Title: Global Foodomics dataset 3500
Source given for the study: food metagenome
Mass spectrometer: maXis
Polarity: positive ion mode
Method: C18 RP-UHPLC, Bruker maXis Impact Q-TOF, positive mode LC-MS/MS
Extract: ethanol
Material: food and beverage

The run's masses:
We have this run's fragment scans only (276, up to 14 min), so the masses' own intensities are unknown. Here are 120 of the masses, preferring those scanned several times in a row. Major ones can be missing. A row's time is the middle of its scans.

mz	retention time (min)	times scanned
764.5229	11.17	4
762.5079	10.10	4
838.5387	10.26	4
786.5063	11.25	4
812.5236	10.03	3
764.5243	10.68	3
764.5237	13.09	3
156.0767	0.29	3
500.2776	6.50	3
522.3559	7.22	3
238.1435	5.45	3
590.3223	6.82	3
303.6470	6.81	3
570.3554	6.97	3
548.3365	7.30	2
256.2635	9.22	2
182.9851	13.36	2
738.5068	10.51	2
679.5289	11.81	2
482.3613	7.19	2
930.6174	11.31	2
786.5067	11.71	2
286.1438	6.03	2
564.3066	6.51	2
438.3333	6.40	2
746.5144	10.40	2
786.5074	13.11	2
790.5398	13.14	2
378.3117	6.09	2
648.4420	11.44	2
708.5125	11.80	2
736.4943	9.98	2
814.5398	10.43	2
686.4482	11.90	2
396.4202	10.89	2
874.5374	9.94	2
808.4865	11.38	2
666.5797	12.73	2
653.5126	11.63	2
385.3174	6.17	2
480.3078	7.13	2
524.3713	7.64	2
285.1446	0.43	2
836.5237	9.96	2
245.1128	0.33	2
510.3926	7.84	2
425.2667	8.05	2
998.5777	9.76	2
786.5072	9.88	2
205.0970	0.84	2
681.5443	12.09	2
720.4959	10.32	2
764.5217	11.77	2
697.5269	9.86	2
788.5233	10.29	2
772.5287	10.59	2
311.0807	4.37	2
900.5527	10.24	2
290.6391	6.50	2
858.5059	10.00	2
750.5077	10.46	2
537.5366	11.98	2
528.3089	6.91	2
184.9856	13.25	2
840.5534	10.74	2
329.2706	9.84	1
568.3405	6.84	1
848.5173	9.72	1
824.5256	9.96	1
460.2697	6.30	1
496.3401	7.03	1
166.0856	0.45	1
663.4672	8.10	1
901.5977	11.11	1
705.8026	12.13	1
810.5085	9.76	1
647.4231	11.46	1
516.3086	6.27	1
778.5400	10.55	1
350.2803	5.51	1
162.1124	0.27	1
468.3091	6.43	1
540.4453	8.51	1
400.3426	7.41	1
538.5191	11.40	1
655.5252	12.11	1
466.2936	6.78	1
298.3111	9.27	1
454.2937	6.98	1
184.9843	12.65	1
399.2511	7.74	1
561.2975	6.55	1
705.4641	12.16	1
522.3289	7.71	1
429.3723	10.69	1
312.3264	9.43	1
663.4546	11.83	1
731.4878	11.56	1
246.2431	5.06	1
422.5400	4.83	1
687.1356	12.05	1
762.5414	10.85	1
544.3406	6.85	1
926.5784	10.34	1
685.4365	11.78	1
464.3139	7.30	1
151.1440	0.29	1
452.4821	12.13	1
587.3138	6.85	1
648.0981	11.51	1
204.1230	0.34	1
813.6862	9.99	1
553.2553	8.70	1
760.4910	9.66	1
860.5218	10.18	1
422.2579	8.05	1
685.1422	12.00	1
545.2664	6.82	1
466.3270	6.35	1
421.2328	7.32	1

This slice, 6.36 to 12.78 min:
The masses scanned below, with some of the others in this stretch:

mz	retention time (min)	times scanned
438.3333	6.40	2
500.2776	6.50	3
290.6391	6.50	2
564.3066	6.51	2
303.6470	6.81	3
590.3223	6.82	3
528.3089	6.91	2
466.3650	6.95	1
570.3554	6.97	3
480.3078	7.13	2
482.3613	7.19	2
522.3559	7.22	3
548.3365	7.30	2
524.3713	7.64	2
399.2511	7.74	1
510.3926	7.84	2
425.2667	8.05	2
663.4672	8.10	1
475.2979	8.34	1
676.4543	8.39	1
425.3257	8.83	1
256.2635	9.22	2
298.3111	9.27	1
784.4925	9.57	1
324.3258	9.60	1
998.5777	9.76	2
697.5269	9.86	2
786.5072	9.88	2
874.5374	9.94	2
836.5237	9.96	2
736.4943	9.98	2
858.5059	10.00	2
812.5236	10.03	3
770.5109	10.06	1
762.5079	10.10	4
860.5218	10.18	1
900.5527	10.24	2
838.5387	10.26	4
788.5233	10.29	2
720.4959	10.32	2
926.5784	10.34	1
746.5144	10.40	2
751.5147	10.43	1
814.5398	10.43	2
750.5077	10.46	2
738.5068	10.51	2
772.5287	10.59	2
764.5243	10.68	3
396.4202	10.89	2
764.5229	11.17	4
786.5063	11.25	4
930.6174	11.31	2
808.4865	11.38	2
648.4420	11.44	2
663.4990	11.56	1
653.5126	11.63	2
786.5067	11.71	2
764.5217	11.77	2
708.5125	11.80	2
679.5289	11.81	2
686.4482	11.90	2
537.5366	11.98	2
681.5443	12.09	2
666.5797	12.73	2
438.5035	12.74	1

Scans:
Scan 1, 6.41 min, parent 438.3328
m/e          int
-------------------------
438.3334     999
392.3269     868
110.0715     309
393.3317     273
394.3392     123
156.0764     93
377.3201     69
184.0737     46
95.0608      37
Best ion formula, uncertain: C24H44N3O4+. Confidence 0.65. Likely class: Carboxylic acids and derivatives.
Possible structures for C24H43N3O4 [M+H]+ (probability):
- CCCCCCCCCCCCCCCCC(O)C(=O)NC(Cc1cnc[nH]1)C(=O)O (in silico), p=0.15
- something else, p=0.85
Assigned peaks:
- 95.0608 C5H7N2+
- 110.0715 C5H8N3+
- 156.0764 C6H10N3O2+
- 392.3269 C23H42N3O2+ loss of CH2O2
- 438.3334 C24H44N3O4+ (precursor)

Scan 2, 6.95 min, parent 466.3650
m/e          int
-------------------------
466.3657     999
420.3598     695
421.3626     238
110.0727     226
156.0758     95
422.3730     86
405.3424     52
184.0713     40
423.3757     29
Ion C26H48N3O4+, likely [M+H]+ of C26H47N3O4; structure open. Confidence 0.72. Likely class: Carboxylic acids and derivatives.
Possible structures for C26H47N3O4 [M+H]+ (probability):
- CCCCCCCCCCCCCCCCCC(O)CC(=O)NC(Cc1cnc[nH]1)C(=O)O (in silico), p=0.19
- something else, p=0.81
Assigned peaks:
- 420.3598 C25H46N3O2+ loss of CH2O2
- 466.3657 C26H48N3O4+ (precursor)

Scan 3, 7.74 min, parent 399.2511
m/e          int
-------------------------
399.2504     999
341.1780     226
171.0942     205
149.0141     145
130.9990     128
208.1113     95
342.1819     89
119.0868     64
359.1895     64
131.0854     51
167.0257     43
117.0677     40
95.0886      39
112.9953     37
The ion is C23H36NaO4+. Another ion of the same compound would help confirm this.

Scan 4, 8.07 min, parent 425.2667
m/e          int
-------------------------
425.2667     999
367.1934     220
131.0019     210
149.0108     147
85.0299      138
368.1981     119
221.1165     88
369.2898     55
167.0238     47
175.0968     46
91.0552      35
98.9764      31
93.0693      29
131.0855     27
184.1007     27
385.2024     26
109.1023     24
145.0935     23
Best ion formula, uncertain: C20H42O7P+. This scan alone may not settle the call.

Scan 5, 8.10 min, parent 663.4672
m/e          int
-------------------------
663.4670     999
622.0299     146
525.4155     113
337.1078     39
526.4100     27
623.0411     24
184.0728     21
Best ion formula, uncertain: C33H68NaO11+. Another ion of the same compound would help confirm this.

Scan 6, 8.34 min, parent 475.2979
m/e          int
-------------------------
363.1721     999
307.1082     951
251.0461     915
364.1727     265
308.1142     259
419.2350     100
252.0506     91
Best ion formula, uncertain: C28H44O4P+. This scan alone may not settle the call.

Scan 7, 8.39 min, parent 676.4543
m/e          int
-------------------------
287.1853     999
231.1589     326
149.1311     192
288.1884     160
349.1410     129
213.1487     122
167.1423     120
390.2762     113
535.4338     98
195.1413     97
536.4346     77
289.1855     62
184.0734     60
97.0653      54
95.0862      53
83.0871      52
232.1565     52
Best ion formula, uncertain: C35H67NO9P+. This scan alone may not settle the call. Confidence 0.72.
Assigned peaks:
- 95.0862 C7H11+
- 97.0653 C6H9O+
- 213.1487 C12H21O3+
- 231.1589 C12H23O4+
- 287.1853 C15H27O5+
- 349.1410 C15H26O7P+
- 390.2762 C20H41NO4P+
- 536.4346 C32H58NO5+

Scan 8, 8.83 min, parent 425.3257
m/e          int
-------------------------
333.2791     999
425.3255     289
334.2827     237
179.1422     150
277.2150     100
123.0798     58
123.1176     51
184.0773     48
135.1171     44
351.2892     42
Best ion formula, uncertain: C25H45O5+. Another ion of the same compound would help confirm this. Confidence 0.50.
Assigned peaks:
- 123.0798 C8H11O+
- 123.1176 C9H15+
- 135.1171 C10H15+
- 333.2791 C22H37O2+ loss of C3H8O3
- 351.2892 C22H39O3+ loss of C3H6O2
- 425.3255 C25H45O5+ (precursor)

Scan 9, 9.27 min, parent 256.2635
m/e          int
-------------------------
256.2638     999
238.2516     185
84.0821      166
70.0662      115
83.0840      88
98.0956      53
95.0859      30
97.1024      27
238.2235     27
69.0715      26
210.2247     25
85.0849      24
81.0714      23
The ion is C16H34NO+. This scan alone may not settle the call.

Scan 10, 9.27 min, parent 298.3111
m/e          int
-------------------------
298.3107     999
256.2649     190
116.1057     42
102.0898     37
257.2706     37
Ion C19H40NO+, likely [M+H]+ of C19H39NO; structure open. This scan alone may not settle the call. Confidence 0.92.
Assigned peaks:
- 256.2649 C16H34NO+ loss of C3H6
- 298.3107 C19H40NO+ (precursor)

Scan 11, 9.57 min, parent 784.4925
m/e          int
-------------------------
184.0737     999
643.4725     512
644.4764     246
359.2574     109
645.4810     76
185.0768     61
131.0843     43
Best ion formula, uncertain: C45H71NO8P+. Confidence 0.85. Likely class: Glycerophospholipids.
Assigned peaks:
- 359.2574 C23H35O3+
- 643.4725 C43H63O4+

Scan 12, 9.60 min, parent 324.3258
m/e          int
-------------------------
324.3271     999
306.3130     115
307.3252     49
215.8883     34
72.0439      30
Ion C21H42NO+, likely [M+H]+ of C21H41NO; structure open.

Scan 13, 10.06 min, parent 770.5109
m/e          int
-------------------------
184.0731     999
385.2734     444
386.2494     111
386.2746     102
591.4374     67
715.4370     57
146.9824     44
Best ion formula, uncertain: C45H73NO7P+. Confidence 0.83.
Assigned peaks:
- 386.2494 C27H32NO+
- 591.4374 C32H64O7P+

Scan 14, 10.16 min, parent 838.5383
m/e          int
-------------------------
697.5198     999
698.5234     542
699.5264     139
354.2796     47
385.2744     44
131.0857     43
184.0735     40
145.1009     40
Lipid: PE 44:11 (C49H76NO8P, [M+H]+). Only the total of carbons and double bonds is known.
Assigned peaks:
- 131.0857 C10H11+
- 145.1009 C11H13+
- 354.2796 C24H36NO+
- 385.2744 C25H37O3+
- 697.5198 C47H69O4+

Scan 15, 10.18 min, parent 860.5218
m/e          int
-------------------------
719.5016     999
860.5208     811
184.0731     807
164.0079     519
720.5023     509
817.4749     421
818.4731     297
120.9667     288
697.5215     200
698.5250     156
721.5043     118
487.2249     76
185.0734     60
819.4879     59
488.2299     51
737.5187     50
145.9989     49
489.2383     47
Comes out with scan 14, and the two masses fit one molecule, C49H76NO8P, as [M+H]+ there and [M+Na]+ here. That would make the ion C49H76NNaO8P+.
Assigned peaks:
- 145.9989 C2H6NNaO3P+
- 164.0079 C2H8NNaO4P+
- 489.2383 C25H39NaO6P+
- 719.5016 C47H68NaO4+
- 818.4731 C46H70NNaO8P+ loss of C3H6
- 860.5208 C49H76NNaO8P+ (precursor)

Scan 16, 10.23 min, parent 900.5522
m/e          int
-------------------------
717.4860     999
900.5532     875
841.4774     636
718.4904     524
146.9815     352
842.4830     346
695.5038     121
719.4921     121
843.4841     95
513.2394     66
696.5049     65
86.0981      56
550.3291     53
Likely the lipid PC 44:12 (C52H80NO8P, [M+Na]+). Confidence 0.85.
Assigned peaks:
- 146.9815 C2H5NaO4P+
- 841.4774 C49H71NaO8P+ loss of C3H9N
- 900.5532 C52H80NNaO8P+ (precursor)

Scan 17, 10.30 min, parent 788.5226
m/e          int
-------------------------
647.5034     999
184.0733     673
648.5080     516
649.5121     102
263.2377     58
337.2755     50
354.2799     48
The ion is C45H75NO8P+.

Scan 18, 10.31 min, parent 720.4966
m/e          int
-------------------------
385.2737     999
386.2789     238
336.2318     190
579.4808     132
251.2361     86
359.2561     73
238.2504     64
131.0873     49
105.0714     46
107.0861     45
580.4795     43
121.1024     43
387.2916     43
Best ion formula, uncertain: C41H71NO7P+. Another ion of the same compound would help confirm this. Confidence 0.69.
Assigned peaks:
- 107.0861 C8H11+
- 121.1024 C9H13+
- 387.2916 C25H39O3+
- 579.4808 C39H63O3+

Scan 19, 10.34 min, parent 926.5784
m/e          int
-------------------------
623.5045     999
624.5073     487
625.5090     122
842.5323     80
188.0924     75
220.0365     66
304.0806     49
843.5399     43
Tentatively CCC=CCC=CCC=CCC=CCC=CCC=CCCC(=O)OC(COC(=O)CCCCCCCCCCCCCCC)COP(=O)(O)OCCNCC1(O)OCC(O)C(O)C1O or a related isomer (C49H84NO13P, [M+H]+). Confidence 0.57. Likely class: Glycerophospholipids.
Assigned peaks:
- 188.0924 C8H14NO4+
- 220.0365 C7H11NO5P+
- 304.0806 C8H19NO9P+
- 843.5399 C45H80O12P+ loss of C4H5NO

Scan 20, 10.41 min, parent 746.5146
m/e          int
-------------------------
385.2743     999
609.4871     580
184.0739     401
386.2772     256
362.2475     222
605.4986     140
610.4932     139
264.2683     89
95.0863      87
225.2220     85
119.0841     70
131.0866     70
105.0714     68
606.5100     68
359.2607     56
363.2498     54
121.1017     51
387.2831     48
Best ion formula, uncertain: C43H73NO7P+. Confidence 0.87. Likely class: Glycerophospholipids.
Assigned peaks:
- 95.0863 C7H11+
- 121.1017 C9H13+
- 131.0866 C10H11+
- 225.2220 C15H29O+
- 264.2683 C18H34N+
- 359.2607 C23H35O3+
- 385.2743 C25H37O3+

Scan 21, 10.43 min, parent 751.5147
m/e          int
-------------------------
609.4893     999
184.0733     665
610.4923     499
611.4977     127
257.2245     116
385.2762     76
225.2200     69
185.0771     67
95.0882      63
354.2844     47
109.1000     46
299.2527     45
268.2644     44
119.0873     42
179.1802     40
Best ion formula, uncertain: C42H73NO8P+. What was isolated is the M+1 isotope of that ion. Confidence 0.61.

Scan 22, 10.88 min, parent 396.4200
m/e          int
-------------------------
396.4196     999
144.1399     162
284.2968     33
The ion is C26H54NO+. This scan alone may not settle the call.

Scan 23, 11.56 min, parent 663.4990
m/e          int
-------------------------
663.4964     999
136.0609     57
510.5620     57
Best ion formula, uncertain: C36H72O8P+. This scan alone may not settle the call.

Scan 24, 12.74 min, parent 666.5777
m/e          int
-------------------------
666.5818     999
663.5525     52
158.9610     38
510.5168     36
Reads as inorganic or metal-containing ion. This scan alone may not settle the call. Confidence 0.78.

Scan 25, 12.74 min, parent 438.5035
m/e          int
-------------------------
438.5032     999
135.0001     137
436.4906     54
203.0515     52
Best ion formula, uncertain: C30H64N+.

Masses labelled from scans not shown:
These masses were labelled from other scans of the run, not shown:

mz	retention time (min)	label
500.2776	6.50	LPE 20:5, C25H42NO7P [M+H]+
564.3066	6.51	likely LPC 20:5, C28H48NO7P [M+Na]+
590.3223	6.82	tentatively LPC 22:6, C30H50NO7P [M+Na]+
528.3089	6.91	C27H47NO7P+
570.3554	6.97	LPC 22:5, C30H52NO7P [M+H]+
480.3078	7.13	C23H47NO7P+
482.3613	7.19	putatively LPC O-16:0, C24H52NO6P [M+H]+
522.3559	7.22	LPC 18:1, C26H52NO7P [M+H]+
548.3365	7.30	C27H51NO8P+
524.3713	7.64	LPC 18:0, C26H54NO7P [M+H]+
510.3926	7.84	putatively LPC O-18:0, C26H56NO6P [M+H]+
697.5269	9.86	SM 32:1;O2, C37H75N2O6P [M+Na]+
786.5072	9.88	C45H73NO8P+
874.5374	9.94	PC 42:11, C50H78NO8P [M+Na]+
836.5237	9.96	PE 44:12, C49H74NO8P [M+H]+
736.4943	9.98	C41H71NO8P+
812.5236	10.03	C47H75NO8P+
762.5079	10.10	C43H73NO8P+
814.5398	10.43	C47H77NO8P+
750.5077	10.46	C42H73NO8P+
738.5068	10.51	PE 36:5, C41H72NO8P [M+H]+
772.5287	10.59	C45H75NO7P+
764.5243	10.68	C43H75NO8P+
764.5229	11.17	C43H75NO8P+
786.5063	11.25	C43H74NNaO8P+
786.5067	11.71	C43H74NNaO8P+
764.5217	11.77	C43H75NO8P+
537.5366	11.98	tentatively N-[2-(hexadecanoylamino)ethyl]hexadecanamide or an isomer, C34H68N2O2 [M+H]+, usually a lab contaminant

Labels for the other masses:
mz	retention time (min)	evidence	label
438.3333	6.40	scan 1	tentatively C24H44N3O4+
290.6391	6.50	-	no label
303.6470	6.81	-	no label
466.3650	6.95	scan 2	probably C26H47N3O4 [M+H]+
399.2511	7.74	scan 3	probably C23H36NaO4+
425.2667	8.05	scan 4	tentatively C20H42O7P+
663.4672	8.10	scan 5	tentatively C33H68NaO11+
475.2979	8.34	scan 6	tentatively C28H44O4P+
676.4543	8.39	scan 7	tentatively C35H67NO9P+
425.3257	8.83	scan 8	tentatively C25H45O5+
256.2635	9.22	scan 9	probably C16H34NO+
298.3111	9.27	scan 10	probably C19H39NO [M+H]+
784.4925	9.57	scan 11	tentatively C45H71NO8P+
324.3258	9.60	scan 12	probably C21H41NO [M+H]+
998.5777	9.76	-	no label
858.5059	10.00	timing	probably [M+Na]+ of the molecule that gives 836.5237 (PE 44:12)
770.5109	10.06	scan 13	tentatively C45H73NO7P+
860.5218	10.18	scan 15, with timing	probably [M+Na]+ of the molecule that gives 838.5387 (PE 44:11)
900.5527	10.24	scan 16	likely PC 44:12, C52H80NO8P [M+Na]+
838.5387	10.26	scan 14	PE 44:11, C49H76NO8P [M+H]+
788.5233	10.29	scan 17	probably C45H75NO8P+
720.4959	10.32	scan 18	tentatively C41H71NO7P+
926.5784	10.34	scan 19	tentatively CCC=CCC=CCC=CCC=CCC=CCC=CCCC(=O)OC(COC(=O)CCCCCCCCCCCCCCC)COP(=O)(O)OCCNCC1(O)OCC(O)C(O)C1O or an isomer, C49H84NO13P [M+H]+
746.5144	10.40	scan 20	tentatively C43H73NO7P+
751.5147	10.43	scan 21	perhaps an isotope peak of C42H73NO8P+
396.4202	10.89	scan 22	probably C26H54NO+
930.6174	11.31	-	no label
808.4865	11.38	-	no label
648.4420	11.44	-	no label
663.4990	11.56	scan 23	tentatively C36H72O8P+
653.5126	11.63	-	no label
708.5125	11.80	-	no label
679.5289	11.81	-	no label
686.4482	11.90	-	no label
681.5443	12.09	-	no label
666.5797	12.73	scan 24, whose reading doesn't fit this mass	no label
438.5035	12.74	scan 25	tentatively C30H64N+

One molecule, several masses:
- At 9.96 min, 2 masses probably come from one molecule, PE 44:12 (C49H74NO8P): 836.5237 [M+H]+ and 858.5059 [M+Na]+.
- At 10.26 min, 2 masses probably come from one molecule, PE 44:11 (C49H76NO8P): 838.5387 [M+H]+ and 860.5218 [M+Na]+.